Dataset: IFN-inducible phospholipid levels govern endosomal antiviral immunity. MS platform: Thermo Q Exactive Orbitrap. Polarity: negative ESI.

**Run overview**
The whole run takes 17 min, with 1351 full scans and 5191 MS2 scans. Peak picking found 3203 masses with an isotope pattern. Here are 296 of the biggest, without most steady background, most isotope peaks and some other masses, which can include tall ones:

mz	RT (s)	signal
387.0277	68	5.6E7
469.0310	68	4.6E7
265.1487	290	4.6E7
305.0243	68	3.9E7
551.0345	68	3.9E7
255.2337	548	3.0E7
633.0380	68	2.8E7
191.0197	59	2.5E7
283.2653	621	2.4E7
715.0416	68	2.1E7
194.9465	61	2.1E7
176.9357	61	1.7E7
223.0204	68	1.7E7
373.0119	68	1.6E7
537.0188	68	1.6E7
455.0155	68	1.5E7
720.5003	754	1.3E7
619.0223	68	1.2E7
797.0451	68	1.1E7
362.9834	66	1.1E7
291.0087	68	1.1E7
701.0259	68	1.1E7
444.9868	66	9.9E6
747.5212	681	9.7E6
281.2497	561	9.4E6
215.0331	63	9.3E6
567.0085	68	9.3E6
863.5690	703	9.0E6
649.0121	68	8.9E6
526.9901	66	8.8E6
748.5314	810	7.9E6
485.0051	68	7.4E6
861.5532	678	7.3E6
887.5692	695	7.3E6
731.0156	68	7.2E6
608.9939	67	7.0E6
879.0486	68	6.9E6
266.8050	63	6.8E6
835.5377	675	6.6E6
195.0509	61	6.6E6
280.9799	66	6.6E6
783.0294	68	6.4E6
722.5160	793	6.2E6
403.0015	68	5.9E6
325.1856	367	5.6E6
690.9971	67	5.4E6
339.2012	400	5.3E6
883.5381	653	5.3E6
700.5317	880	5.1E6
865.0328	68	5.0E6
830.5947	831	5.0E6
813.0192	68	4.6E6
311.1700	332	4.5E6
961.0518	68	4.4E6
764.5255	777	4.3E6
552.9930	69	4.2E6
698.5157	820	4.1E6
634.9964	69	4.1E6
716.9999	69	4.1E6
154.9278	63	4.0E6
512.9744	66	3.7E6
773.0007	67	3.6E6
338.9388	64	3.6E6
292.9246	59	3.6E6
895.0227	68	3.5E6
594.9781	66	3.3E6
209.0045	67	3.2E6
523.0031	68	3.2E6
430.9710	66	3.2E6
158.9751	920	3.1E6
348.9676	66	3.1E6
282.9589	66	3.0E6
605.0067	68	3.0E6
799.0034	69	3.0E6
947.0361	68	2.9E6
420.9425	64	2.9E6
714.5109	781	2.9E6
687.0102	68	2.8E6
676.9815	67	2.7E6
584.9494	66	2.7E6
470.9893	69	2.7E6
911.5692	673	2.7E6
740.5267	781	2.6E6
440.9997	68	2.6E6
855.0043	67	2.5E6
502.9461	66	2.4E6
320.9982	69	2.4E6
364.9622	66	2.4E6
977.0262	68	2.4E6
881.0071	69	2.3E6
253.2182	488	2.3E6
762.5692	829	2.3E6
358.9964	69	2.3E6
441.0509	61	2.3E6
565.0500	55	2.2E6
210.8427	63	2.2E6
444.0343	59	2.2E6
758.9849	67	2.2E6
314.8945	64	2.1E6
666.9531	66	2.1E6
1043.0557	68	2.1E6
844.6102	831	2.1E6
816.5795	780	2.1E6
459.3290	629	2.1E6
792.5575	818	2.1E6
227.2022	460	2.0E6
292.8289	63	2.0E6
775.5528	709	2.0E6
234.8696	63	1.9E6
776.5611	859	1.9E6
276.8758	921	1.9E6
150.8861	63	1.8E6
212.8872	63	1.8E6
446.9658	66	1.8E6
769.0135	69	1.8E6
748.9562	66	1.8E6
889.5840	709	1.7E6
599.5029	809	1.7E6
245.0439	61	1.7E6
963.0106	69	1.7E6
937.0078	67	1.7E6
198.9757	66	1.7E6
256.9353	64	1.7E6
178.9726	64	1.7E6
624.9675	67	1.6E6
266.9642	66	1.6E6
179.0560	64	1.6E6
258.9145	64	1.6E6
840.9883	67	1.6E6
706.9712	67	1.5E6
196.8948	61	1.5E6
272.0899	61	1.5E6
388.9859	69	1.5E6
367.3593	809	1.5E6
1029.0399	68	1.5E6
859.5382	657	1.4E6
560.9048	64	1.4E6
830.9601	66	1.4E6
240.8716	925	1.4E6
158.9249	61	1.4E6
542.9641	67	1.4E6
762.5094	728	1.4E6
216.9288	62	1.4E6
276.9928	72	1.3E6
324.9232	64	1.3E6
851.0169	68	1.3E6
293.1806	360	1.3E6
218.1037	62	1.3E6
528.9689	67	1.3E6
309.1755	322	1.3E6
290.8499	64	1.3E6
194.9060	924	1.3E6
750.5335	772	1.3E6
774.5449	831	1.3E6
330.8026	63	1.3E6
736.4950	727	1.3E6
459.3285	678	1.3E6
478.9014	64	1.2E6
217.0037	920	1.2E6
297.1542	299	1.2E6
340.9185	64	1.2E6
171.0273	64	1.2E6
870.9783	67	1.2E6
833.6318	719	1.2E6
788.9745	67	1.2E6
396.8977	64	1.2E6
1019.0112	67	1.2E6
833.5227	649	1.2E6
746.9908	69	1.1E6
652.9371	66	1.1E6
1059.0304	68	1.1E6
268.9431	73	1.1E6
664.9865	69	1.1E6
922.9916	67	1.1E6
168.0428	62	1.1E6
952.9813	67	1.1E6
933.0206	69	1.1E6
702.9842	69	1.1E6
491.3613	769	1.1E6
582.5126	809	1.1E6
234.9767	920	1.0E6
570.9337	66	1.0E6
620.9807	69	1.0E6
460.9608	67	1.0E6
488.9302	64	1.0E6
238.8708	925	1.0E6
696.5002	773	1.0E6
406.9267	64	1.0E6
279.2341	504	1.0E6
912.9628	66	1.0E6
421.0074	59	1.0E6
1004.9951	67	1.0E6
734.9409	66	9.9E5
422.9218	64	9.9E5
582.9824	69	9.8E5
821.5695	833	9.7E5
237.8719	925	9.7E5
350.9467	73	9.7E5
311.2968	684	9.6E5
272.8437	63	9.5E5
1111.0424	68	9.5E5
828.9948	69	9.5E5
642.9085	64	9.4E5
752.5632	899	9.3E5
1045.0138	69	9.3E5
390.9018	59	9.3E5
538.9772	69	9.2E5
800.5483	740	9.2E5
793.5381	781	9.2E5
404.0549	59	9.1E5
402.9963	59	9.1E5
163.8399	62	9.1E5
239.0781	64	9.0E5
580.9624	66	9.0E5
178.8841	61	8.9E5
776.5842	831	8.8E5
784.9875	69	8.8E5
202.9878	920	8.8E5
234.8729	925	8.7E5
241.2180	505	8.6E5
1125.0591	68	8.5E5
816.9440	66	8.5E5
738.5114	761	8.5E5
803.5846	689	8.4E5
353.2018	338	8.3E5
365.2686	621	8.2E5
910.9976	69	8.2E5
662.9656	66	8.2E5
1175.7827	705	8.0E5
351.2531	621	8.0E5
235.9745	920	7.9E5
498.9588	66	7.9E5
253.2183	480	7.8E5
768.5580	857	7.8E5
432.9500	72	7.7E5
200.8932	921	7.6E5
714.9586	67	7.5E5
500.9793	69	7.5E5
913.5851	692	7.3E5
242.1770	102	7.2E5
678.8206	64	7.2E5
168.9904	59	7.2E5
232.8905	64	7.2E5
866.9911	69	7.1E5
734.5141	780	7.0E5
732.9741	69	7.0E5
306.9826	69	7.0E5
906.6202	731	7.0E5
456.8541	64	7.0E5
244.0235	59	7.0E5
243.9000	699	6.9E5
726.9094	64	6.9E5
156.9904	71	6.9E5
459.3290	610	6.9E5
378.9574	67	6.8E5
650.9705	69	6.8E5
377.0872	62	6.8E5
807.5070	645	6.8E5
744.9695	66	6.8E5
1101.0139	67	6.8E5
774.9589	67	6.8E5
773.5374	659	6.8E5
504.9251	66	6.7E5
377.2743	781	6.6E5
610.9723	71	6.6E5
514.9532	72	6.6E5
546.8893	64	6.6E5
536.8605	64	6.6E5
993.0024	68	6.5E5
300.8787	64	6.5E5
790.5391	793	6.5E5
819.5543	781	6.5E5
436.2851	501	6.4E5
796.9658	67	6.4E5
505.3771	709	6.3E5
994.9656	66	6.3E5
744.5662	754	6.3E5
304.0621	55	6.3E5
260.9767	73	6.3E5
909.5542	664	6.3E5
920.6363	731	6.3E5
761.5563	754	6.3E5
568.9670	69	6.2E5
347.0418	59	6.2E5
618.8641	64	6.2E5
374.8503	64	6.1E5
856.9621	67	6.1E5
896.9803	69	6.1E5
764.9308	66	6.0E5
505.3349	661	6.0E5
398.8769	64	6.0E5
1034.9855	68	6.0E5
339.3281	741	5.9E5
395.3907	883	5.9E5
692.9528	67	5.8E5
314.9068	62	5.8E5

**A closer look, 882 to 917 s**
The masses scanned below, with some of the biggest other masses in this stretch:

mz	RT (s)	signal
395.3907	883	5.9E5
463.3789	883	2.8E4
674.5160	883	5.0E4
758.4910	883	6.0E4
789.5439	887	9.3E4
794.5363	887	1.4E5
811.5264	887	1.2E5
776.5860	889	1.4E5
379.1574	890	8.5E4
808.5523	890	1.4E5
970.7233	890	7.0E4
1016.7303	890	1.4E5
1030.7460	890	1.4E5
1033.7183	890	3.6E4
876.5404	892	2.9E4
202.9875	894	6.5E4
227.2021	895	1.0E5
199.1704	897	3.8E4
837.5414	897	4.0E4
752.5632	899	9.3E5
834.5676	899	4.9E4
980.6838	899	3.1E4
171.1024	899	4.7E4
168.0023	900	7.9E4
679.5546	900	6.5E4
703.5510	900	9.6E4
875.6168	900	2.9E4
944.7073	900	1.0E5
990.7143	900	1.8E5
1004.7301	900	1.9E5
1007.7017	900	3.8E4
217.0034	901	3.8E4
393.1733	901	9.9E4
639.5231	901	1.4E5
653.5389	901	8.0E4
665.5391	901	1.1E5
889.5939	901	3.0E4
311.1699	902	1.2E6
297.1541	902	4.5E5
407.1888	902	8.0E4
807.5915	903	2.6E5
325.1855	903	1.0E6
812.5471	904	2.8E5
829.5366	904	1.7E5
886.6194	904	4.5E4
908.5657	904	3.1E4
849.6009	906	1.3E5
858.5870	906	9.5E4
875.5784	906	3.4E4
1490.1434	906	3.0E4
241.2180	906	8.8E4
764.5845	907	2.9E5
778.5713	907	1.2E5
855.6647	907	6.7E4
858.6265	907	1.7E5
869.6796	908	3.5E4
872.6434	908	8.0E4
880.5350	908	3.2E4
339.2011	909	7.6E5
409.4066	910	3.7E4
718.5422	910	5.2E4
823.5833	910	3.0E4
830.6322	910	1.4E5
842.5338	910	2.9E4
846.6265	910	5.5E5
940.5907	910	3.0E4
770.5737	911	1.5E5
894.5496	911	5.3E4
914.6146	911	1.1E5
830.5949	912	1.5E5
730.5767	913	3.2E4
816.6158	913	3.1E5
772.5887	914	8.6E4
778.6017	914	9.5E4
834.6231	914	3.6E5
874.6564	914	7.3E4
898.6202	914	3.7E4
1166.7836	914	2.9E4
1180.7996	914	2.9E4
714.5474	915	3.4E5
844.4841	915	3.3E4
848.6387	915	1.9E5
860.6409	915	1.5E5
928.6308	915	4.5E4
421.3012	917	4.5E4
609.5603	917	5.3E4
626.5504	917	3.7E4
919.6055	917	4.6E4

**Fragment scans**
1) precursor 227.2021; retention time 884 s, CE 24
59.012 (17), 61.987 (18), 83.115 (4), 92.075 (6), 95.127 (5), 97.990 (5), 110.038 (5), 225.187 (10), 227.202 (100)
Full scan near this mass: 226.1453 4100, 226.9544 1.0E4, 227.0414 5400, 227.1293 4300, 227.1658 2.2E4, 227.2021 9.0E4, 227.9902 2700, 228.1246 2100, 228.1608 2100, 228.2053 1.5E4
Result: Tentative composition C14H27O2-. Possibly formed in the source.

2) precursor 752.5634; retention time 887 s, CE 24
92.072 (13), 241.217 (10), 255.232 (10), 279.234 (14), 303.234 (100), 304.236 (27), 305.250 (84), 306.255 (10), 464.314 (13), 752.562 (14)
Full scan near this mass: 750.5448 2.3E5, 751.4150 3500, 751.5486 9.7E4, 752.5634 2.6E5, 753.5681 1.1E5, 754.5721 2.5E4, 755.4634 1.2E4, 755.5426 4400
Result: C43H79NO7P-; most likely C43H80NO7P as [M-H]-. No structure assigned. Class: Glycerophospholipids.
Fragment ions:
752.562 C43H79NO7P- (precursor)
464.314 C23H47NO6P-
305.250 C20H33O2-
303.234 C20H31O2-
279.234 C18H31O2-
241.217 C15H29O2-
92.072 C3H10NO2-

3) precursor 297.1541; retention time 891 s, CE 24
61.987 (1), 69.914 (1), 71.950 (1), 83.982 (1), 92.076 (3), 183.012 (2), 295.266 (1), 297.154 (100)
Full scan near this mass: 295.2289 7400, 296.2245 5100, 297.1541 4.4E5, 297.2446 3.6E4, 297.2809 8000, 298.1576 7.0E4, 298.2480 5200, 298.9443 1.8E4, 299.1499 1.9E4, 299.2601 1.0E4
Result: The ion is C16H25O3S-. This scan alone may not settle the call.

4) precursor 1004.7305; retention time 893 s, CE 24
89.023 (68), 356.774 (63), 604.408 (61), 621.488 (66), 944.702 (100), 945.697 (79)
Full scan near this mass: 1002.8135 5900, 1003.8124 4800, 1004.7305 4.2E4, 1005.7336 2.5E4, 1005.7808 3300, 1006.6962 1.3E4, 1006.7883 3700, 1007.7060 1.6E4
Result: Tentative composition C54H102NO15-.

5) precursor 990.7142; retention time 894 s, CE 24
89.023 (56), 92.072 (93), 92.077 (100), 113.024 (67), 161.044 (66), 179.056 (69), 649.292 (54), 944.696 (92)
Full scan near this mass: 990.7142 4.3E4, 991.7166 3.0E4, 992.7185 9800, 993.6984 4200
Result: Appears at about the same time as scan 4, and together they fit one molecule, C52H99NO13, as [M+CH3COO]- there and [M+HCOO]- here. The ion is then C53H100NO15-.

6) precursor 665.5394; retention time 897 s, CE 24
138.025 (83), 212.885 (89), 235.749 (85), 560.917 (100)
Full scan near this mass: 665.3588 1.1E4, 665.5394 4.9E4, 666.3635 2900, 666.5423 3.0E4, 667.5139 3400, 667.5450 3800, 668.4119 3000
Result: Likely inorganic or metal-containing ion.

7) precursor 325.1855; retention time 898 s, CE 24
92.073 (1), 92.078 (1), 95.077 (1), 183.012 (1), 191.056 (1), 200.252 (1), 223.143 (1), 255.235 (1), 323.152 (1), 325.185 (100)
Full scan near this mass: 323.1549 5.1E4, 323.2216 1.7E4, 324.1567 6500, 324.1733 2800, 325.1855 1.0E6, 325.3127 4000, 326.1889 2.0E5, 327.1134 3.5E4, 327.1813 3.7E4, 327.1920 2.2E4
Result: C18H29O3S-; most likely C18H30O3S as [M-H]-. No structure assigned.

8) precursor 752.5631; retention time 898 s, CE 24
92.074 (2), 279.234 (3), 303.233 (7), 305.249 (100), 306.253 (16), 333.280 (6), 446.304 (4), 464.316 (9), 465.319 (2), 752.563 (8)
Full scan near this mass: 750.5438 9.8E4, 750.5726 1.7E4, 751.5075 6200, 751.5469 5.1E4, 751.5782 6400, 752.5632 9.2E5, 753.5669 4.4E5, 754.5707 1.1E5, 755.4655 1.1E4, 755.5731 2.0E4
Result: The ion is C43H79NO7P-. Class: Glycerophospholipids.
Fragment ions:
752.563 C43H79NO7P- (precursor)
464.316 C23H47NO6P-
333.280 C22H37O2-
305.249 C20H33O2-
303.233 C20H31O2-

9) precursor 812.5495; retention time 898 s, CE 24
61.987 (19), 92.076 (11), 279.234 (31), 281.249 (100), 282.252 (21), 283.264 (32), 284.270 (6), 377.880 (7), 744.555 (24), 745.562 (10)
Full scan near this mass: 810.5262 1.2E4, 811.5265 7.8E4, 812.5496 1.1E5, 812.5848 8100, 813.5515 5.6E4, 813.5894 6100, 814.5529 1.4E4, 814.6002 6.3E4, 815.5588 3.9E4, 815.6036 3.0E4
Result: Tentative composition C44H79NO10P-.
Fragment ions:
283.264 C18H35O2-
281.249 C18H33O2-
279.234 C18H31O2-

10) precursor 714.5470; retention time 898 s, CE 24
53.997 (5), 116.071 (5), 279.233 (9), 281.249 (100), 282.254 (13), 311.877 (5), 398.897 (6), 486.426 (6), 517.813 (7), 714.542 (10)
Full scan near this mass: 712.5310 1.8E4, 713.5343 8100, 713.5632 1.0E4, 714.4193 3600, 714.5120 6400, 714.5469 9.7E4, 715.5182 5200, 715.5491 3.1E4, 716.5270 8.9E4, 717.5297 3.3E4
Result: Tentative composition C40H77NO7P-.
Fragment ions:
714.542 C40H77NO7P- (precursor)
281.249 C18H33O2-
279.233 C18H31O2-

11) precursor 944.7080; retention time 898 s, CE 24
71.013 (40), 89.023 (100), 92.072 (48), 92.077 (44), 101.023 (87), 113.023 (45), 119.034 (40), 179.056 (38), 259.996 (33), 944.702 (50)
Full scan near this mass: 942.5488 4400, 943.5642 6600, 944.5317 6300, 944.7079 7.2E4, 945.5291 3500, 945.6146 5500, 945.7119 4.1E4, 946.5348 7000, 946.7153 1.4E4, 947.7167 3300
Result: Elutes with scan 4, and together they fit one molecule, C52H99NO13, as [M+CH3COO]- there and [M-H]- here. The ion is then C52H98NO13-.

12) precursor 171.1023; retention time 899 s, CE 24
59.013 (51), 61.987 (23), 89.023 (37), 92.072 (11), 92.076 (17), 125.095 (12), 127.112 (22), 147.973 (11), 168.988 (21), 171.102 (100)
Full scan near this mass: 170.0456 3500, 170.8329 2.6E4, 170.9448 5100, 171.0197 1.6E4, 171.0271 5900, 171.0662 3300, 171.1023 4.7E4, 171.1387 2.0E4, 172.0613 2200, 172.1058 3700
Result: Precursor loses CO2 to 127.112. No confident formula. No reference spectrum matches. The spectrum may be mixed.

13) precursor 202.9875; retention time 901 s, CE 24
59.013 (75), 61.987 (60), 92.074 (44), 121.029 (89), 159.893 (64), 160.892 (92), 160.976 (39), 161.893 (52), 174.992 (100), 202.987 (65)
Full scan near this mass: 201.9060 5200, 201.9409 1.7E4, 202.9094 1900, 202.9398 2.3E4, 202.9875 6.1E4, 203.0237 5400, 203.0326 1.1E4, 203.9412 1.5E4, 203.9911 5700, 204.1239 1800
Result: Likely inorganic or metal-containing ion. This scan alone may not settle the call.

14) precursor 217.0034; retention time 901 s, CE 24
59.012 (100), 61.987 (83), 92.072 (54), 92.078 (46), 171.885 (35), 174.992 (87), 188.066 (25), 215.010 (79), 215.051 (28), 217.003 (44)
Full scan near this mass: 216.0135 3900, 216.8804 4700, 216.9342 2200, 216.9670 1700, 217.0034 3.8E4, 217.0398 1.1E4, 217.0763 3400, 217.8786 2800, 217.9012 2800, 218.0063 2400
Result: Precursor loses C2H2O to 174.992. No confident formula. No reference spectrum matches.

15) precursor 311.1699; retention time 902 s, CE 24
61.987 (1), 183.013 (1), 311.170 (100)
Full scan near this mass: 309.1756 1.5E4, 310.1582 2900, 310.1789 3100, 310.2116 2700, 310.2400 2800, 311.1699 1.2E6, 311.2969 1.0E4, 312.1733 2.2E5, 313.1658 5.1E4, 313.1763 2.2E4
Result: Tentative composition C17H27O3S-. This scan alone may not settle the call.
Fragment ions:
311.170 C17H27O3S- (precursor)
183.013 C8H7O3S-

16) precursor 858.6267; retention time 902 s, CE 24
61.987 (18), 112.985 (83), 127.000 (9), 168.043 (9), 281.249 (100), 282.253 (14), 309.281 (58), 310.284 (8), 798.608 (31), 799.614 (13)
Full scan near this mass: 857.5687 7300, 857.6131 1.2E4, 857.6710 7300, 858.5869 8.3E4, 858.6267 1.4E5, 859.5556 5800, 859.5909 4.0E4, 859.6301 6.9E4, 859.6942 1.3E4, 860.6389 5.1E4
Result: PC 18:1_20:1, C46H88NO8P, [M+HCOO]-; phosphatidylcholine by its class-specific fragments.
Fragment ions:
309.281 C20H37O2-
281.249 C18H33O2-
168.043 C4H11NO4P-

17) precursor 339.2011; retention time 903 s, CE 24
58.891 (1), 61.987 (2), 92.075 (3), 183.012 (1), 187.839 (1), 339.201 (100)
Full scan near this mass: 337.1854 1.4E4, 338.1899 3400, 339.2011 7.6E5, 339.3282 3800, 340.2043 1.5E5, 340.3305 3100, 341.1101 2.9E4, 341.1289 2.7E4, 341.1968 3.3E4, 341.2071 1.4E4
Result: Tentative composition C19H31O3S-. This scan alone may not settle the call.

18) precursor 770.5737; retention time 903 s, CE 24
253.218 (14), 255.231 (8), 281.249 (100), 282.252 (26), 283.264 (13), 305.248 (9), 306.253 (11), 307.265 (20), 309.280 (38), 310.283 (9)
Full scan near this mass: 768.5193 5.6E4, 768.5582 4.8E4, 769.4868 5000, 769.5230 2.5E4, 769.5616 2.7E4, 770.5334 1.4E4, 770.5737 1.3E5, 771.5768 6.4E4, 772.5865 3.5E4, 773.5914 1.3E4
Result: C43H81NO8P-; most likely C43H82NO8P as [M-H]-. No structure assigned. Class: Glycerophospholipids.
Fragment ions:
309.280 C20H37O2-
307.265 C20H35O2-
283.264 C18H35O2-
281.249 C18H33O2-
253.218 C16H29O2-

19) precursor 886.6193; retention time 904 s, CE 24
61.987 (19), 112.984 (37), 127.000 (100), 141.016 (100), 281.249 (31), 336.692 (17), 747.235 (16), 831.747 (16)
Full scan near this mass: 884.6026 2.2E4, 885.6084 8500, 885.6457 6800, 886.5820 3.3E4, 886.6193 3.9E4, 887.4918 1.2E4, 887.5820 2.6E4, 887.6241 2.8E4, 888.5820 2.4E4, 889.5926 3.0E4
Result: Tentative composition C48H89NO11P-. Another ion of the same compound would help confirm this. Some main peaks are unassigned, so the spectrum may be mixed.

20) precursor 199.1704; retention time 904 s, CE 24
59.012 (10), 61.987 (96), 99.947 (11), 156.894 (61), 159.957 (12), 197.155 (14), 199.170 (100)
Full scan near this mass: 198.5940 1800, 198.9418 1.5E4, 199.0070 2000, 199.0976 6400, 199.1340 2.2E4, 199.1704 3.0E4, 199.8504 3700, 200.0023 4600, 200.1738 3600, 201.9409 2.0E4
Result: Likely inorganic or metal-containing ion. The spectrum may be mixed.

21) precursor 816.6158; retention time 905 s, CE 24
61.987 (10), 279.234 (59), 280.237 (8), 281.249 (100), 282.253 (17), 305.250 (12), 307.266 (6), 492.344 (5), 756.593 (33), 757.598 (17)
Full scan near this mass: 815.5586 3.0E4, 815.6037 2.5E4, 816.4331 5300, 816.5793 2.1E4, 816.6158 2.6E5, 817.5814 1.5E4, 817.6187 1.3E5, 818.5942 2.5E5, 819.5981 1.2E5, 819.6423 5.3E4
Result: The ion is C45H87NO9P-. Class: Glycerophospholipids.
Fragment ions:
756.593 C43H83NO7P-
307.266 C20H35O2-
305.250 C20H33O2-
281.249 C18H33O2-
279.234 C18H31O2-

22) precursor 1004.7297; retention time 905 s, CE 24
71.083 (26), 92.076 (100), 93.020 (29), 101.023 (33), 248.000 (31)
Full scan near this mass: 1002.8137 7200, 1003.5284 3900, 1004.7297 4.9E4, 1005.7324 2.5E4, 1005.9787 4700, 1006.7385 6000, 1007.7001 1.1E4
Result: Tentative composition C54H102NO15-. Some main peaks are unassigned, so the spectrum may be mixed.

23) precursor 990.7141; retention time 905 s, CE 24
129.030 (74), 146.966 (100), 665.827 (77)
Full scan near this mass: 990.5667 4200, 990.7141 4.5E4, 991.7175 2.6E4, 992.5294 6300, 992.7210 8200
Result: This mass peaks at the same time as that of scan 4, and the two masses fit one molecule, C52H99NO13, as [M+CH3COO]- there and [M+HCOO]- here. That would make the ion C53H100NO15-.

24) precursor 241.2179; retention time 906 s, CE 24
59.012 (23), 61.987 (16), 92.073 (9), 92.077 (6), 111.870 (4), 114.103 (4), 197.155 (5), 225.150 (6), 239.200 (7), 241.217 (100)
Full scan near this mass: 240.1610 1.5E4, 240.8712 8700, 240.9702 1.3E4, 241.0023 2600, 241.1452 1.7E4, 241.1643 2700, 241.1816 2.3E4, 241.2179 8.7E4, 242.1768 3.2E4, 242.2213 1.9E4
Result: Tentative composition C15H29O2-. Possibly formed in the source.

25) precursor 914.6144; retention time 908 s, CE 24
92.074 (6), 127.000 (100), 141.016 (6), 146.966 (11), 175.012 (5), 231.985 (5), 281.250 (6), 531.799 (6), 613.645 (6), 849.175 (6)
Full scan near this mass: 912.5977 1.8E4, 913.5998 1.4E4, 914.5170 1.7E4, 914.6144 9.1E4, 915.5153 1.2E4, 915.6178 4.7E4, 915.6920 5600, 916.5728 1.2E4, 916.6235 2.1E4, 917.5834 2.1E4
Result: Tentative composition C47H90NNaO12P-. Another ion of the same compound would help confirm this.

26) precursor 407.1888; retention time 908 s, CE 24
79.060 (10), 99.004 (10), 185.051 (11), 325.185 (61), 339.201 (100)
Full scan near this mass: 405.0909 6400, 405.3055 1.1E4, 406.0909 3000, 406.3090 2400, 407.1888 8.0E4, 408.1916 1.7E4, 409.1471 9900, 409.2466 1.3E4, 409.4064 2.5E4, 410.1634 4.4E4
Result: Tentative composition C20H32NaO5S-. Another ion of the same compound would help confirm this.
Fragment ions:
339.201 C19H31O3S-
325.185 C18H29O3S-

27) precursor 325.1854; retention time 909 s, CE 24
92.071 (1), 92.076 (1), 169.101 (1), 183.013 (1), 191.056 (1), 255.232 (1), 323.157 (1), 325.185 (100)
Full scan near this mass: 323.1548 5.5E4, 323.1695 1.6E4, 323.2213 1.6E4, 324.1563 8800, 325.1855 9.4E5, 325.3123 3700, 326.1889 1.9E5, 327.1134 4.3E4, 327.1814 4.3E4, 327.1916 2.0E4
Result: C18H29O3S-; most likely C18H30O3S as [M-H]-. No structure assigned.

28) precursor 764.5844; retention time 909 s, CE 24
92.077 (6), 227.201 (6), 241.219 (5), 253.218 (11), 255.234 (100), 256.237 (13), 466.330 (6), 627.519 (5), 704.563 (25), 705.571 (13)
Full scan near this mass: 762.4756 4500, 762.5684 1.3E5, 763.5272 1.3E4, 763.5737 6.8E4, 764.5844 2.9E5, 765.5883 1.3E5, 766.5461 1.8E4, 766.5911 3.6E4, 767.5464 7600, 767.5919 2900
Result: C41H83NO9P-; most likely C40H82NO7P as [M+HCOO]-. No structure assigned. Class: Glycerophospholipids.
Fragment ions:
704.563 C39H79NO7P-
255.234 C16H31O2-
253.218 C16H29O2-
241.219 C15H29O2-

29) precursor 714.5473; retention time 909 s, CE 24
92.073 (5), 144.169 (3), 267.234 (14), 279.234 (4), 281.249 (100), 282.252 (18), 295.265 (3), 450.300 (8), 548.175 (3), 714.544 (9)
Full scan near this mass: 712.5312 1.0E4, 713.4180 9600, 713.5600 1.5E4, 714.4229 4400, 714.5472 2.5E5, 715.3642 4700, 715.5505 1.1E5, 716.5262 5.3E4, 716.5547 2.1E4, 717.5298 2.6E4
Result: C40H77NO7P-; most likely C40H78NO7P as [M-H]-. No structure assigned. Class: Glycerophospholipids.
Fragment ions:
714.544 C40H77NO7P- (precursor)
450.300 C22H45NO6P-
281.249 C18H33O2-
267.234 C17H31O2-
92.073 C3H10NO2-

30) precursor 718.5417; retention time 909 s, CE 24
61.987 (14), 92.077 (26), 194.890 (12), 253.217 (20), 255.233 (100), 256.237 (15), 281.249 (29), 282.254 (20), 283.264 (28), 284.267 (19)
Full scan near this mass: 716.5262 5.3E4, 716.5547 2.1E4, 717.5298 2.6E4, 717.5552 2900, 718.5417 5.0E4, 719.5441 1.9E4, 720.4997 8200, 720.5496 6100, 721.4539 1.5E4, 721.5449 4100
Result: The ion is C39H77NO8P-. Class: Glycerophospholipids.
Fragment ions:
283.264 C18H35O2-
281.249 C18H33O2-
255.233 C16H31O2-

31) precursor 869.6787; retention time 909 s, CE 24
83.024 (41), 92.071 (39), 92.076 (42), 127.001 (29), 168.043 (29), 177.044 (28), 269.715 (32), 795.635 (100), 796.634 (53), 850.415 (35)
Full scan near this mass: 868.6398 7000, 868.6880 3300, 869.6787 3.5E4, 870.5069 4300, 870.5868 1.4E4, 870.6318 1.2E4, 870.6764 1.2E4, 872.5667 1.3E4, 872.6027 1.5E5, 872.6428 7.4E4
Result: The ion is C49H94N2O8P-.

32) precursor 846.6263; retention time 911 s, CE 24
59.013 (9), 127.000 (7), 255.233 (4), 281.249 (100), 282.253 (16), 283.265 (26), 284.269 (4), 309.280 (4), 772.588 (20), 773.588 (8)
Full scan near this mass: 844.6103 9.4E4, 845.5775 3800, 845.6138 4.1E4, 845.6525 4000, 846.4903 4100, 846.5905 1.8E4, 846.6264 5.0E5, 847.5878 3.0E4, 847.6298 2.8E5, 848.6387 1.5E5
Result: Lipid: PC 18:0_18:1 (C44H86NO8P, [M+CH3COO]-).
Fragment ions:
772.588 C43H83NO8P-
283.265 C18H35O2-
281.249 C18H33O2-

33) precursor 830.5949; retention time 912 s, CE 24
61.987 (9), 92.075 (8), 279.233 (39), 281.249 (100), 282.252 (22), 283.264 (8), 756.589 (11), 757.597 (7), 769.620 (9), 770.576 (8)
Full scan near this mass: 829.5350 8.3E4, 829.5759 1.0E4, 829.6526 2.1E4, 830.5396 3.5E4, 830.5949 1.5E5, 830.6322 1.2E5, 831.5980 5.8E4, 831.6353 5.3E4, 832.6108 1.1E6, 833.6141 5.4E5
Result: C45H85NO10P-; most likely C44H84NO8P as [M+HCOO]-. No structure assigned. Class: Glycerophospholipids. The spectrum may be mixed.
Fragment ions:
283.264 C18H35O2-
281.249 C18H33O2-
279.233 C18H31O2-

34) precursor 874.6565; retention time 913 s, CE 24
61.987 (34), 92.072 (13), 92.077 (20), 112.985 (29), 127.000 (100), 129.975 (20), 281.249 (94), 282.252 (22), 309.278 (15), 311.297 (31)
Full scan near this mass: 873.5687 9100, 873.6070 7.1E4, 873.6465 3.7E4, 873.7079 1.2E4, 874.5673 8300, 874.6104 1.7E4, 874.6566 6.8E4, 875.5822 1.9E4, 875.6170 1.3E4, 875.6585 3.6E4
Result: The ion is C48H93NO10P-.

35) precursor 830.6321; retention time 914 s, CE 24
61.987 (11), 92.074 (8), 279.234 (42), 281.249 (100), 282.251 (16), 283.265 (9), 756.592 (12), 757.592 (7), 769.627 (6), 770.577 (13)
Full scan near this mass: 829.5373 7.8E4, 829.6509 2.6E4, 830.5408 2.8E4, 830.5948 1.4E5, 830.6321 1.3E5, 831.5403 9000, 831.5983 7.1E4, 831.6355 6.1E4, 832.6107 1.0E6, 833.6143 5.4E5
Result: No confident formula. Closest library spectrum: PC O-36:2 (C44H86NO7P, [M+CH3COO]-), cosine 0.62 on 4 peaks; too weak to name it. The spectrum may be mixed.

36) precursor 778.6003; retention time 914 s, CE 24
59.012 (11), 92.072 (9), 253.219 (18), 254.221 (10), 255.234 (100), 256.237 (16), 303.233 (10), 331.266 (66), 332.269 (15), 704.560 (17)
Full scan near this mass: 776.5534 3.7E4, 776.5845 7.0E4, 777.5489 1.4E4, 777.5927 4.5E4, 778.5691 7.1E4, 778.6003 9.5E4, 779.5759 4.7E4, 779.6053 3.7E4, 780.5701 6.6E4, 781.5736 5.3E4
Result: Likely the lipid PC O-32:0 (C40H82NO7P, [M+CH3COO]-).
Fragment ions:
704.560 C39H79NO7P-
331.266 C22H35O2-
303.233 C20H31O2-
255.234 C16H31O2-
253.219 C16H29O2-
92.072 C3H10NO2-

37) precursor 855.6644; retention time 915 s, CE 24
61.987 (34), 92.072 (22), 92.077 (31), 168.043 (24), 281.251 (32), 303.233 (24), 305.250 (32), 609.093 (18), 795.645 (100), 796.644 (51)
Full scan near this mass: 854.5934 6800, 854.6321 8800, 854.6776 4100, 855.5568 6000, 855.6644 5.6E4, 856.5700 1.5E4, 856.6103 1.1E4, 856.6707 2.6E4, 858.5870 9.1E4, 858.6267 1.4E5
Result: Tentative composition C48H92N2O8P-. This scan alone may not settle the call.

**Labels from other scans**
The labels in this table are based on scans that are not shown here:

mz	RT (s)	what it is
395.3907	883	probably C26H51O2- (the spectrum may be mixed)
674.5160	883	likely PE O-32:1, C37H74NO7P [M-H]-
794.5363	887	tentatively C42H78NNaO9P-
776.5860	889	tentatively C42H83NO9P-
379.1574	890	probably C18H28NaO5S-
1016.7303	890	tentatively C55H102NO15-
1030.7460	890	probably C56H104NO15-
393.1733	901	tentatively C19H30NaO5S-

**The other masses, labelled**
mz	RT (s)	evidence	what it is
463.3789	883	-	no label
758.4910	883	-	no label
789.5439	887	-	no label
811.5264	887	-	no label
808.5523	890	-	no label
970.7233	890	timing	probably [M-H]- of the molecule that gives 1016.7303 (tentatively C54H101NO13)
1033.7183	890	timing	probably [M+NO3]- of the molecule that gives 1016.7303 (tentatively C54H101NO13)
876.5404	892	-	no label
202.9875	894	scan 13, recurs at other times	probably an inorganic or metal-containing ion (perhaps background, or a peak's tail)
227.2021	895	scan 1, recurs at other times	tentatively C14H27O2- (perhaps background, or a peak's tail)
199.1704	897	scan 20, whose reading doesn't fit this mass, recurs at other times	no label (perhaps background, or a peak's tail)
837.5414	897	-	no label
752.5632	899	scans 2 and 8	probably C43H80NO7P [M-H]-
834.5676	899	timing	probably [M-H+CH3COONa]- of the molecule that gives 752.5632 (C43H80NO7P)
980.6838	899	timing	probably [M+Cl]- of the molecule that gives 1004.7301 (tentatively C52H99NO13)
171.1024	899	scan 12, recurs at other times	no label (perhaps background, or a peak's tail)
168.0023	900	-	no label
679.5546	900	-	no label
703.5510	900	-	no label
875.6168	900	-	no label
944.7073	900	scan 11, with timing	probably [M-H]- of the molecule that gives 1004.7301 (tentatively C52H99NO13)
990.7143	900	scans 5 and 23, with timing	probably [M+HCOO]- of the molecule that gives 1004.7301 (tentatively C52H99NO13)
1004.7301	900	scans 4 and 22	tentatively C54H102NO15-, which with 944.7073, 990.7143, 980.6838 and 1007.7017 fits [M+CH3COO]- of C52H99NO13
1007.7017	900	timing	probably [M+NO3]- of the molecule that gives 1004.7301 (tentatively C52H99NO13)
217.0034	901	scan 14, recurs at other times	no label (perhaps background, or a peak's tail)
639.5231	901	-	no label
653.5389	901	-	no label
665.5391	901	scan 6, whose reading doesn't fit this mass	no label
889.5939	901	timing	probably [M+NO3]- of the molecule that gives 886.6194 (tentatively C46H86NO9P)
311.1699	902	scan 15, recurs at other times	tentatively C17H27O3S- (perhaps background, or a peak's tail)
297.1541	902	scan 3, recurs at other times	probably C16H25O3S- (perhaps background, or a peak's tail)
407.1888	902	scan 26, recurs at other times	tentatively C20H32NaO5S- (perhaps background, or a peak's tail)
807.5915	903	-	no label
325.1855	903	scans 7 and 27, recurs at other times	probably C18H30O3S [M-H]- (perhaps background, or a peak's tail)
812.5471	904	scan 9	tentatively C44H79NO10P-, which with 829.5366 and 880.5350 fits [M+HCOO]- of C43H78NO8P
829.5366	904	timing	probably [M+NO3]- of the molecule that gives 812.5471 (tentatively C43H78NO8P)
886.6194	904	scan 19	tentatively C48H89NO11P- (the spectrum may be mixed), which with 889.5939 and 940.5907 fits [M+CH3COO]- of C46H86NO9P
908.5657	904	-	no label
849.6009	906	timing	probably [M+NO3]- of the molecule that gives 846.6265 (PC 18:0_18:1)
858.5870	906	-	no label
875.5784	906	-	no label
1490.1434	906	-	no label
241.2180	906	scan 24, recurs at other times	tentatively C15H29O2- (perhaps background, or a peak's tail)
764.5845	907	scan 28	probably C40H82NO7P [M+HCOO]-
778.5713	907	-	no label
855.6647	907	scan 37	tentatively C48H92N2O8P-
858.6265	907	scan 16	PC 18:1_20:1, C46H88NO8P [M+HCOO]-
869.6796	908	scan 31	probably C49H94N2O8P-
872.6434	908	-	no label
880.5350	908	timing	probably [M+HCOO+HCOONa]- of the molecule that gives 812.5471 (tentatively C43H78NO8P)
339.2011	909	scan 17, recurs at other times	tentatively C19H31O3S- (perhaps background, or a peak's tail)
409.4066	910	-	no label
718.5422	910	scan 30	C39H77NO8P-
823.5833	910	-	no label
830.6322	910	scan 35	no label
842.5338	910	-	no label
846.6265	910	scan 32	PC 18:0_18:1, C44H86NO8P [M+CH3COO]-
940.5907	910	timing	probably [M+CF3COO]- of the molecule that gives 886.6194 (tentatively C46H86NO9P)
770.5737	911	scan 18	probably C43H82NO8P [M-H]-
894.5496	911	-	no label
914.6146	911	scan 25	tentatively C47H90NNaO12P-
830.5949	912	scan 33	probably C44H84NO8P [M+HCOO]- (the spectrum may be mixed)
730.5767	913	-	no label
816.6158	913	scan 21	C45H87NO9P-
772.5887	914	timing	probably an in-source fragment of the molecule that gives 846.6265 (PC 18:0_18:1)
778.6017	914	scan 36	likely PC O-32:0, C40H82NO7P [M+CH3COO]-
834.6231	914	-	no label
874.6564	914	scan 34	probably C48H93NO10P-, which with 860.6409 and 928.6308 fits [M+CH3COO]- of C46H90NO8P
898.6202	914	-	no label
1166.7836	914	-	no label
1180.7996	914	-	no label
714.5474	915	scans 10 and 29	probably C40H78NO7P [M-H]-
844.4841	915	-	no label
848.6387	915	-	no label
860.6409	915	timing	probably [M+HCOO]- of the molecule that gives 874.6564 (C46H90NO8P)
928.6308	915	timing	probably [M+CF3COO]- of the molecule that gives 874.6564 (C46H90NO8P)
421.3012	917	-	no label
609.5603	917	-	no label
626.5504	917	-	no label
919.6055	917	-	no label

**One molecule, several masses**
- At 890 s, 3 masses probably come from one molecule, C54H101NO13: 1016.7303 [M+HCOO]-, 970.7233 [M-H]- and 1033.7183 [M+NO3]-.
- At 899 s, 2 masses probably come from one molecule, C43H80NO7P: 752.5632 [M-H]- and 834.5676 [M-H+CH3COONa]-.
- At 900 s, 5 masses probably come from one molecule, C52H99NO13: 1004.7301 [M+CH3COO]-, 944.7073 [M-H]-, 990.7143 [M+HCOO]-, 980.6838 [M+Cl]- and 1007.7017 [M+NO3]-.
- At 904 s, 3 masses probably come from one molecule, C43H78NO8P: 812.5471 [M+HCOO]-, 829.5366 [M+NO3]- and 880.5350 [M+HCOO+HCOONa]-.
- At 904 s, 3 masses probably come from one molecule, C46H86NO9P: 886.6194 [M+CH3COO]-, 889.5939 [M+NO3]- and 940.5907 [M+CF3COO]-.
- At 910 s, 3 masses probably come from one molecule, PC 18:0_18:1 (C44H86NO8P): 846.6265 [M+CH3COO]-, 849.6009 [M+NO3]- and 772.5887 fragment.
- At 914 s, 3 masses probably come from one molecule, C46H90NO8P: 874.6564 [M+CH3COO]-, 860.6409 [M+HCOO]- and 928.6308 [M+CF3COO]-.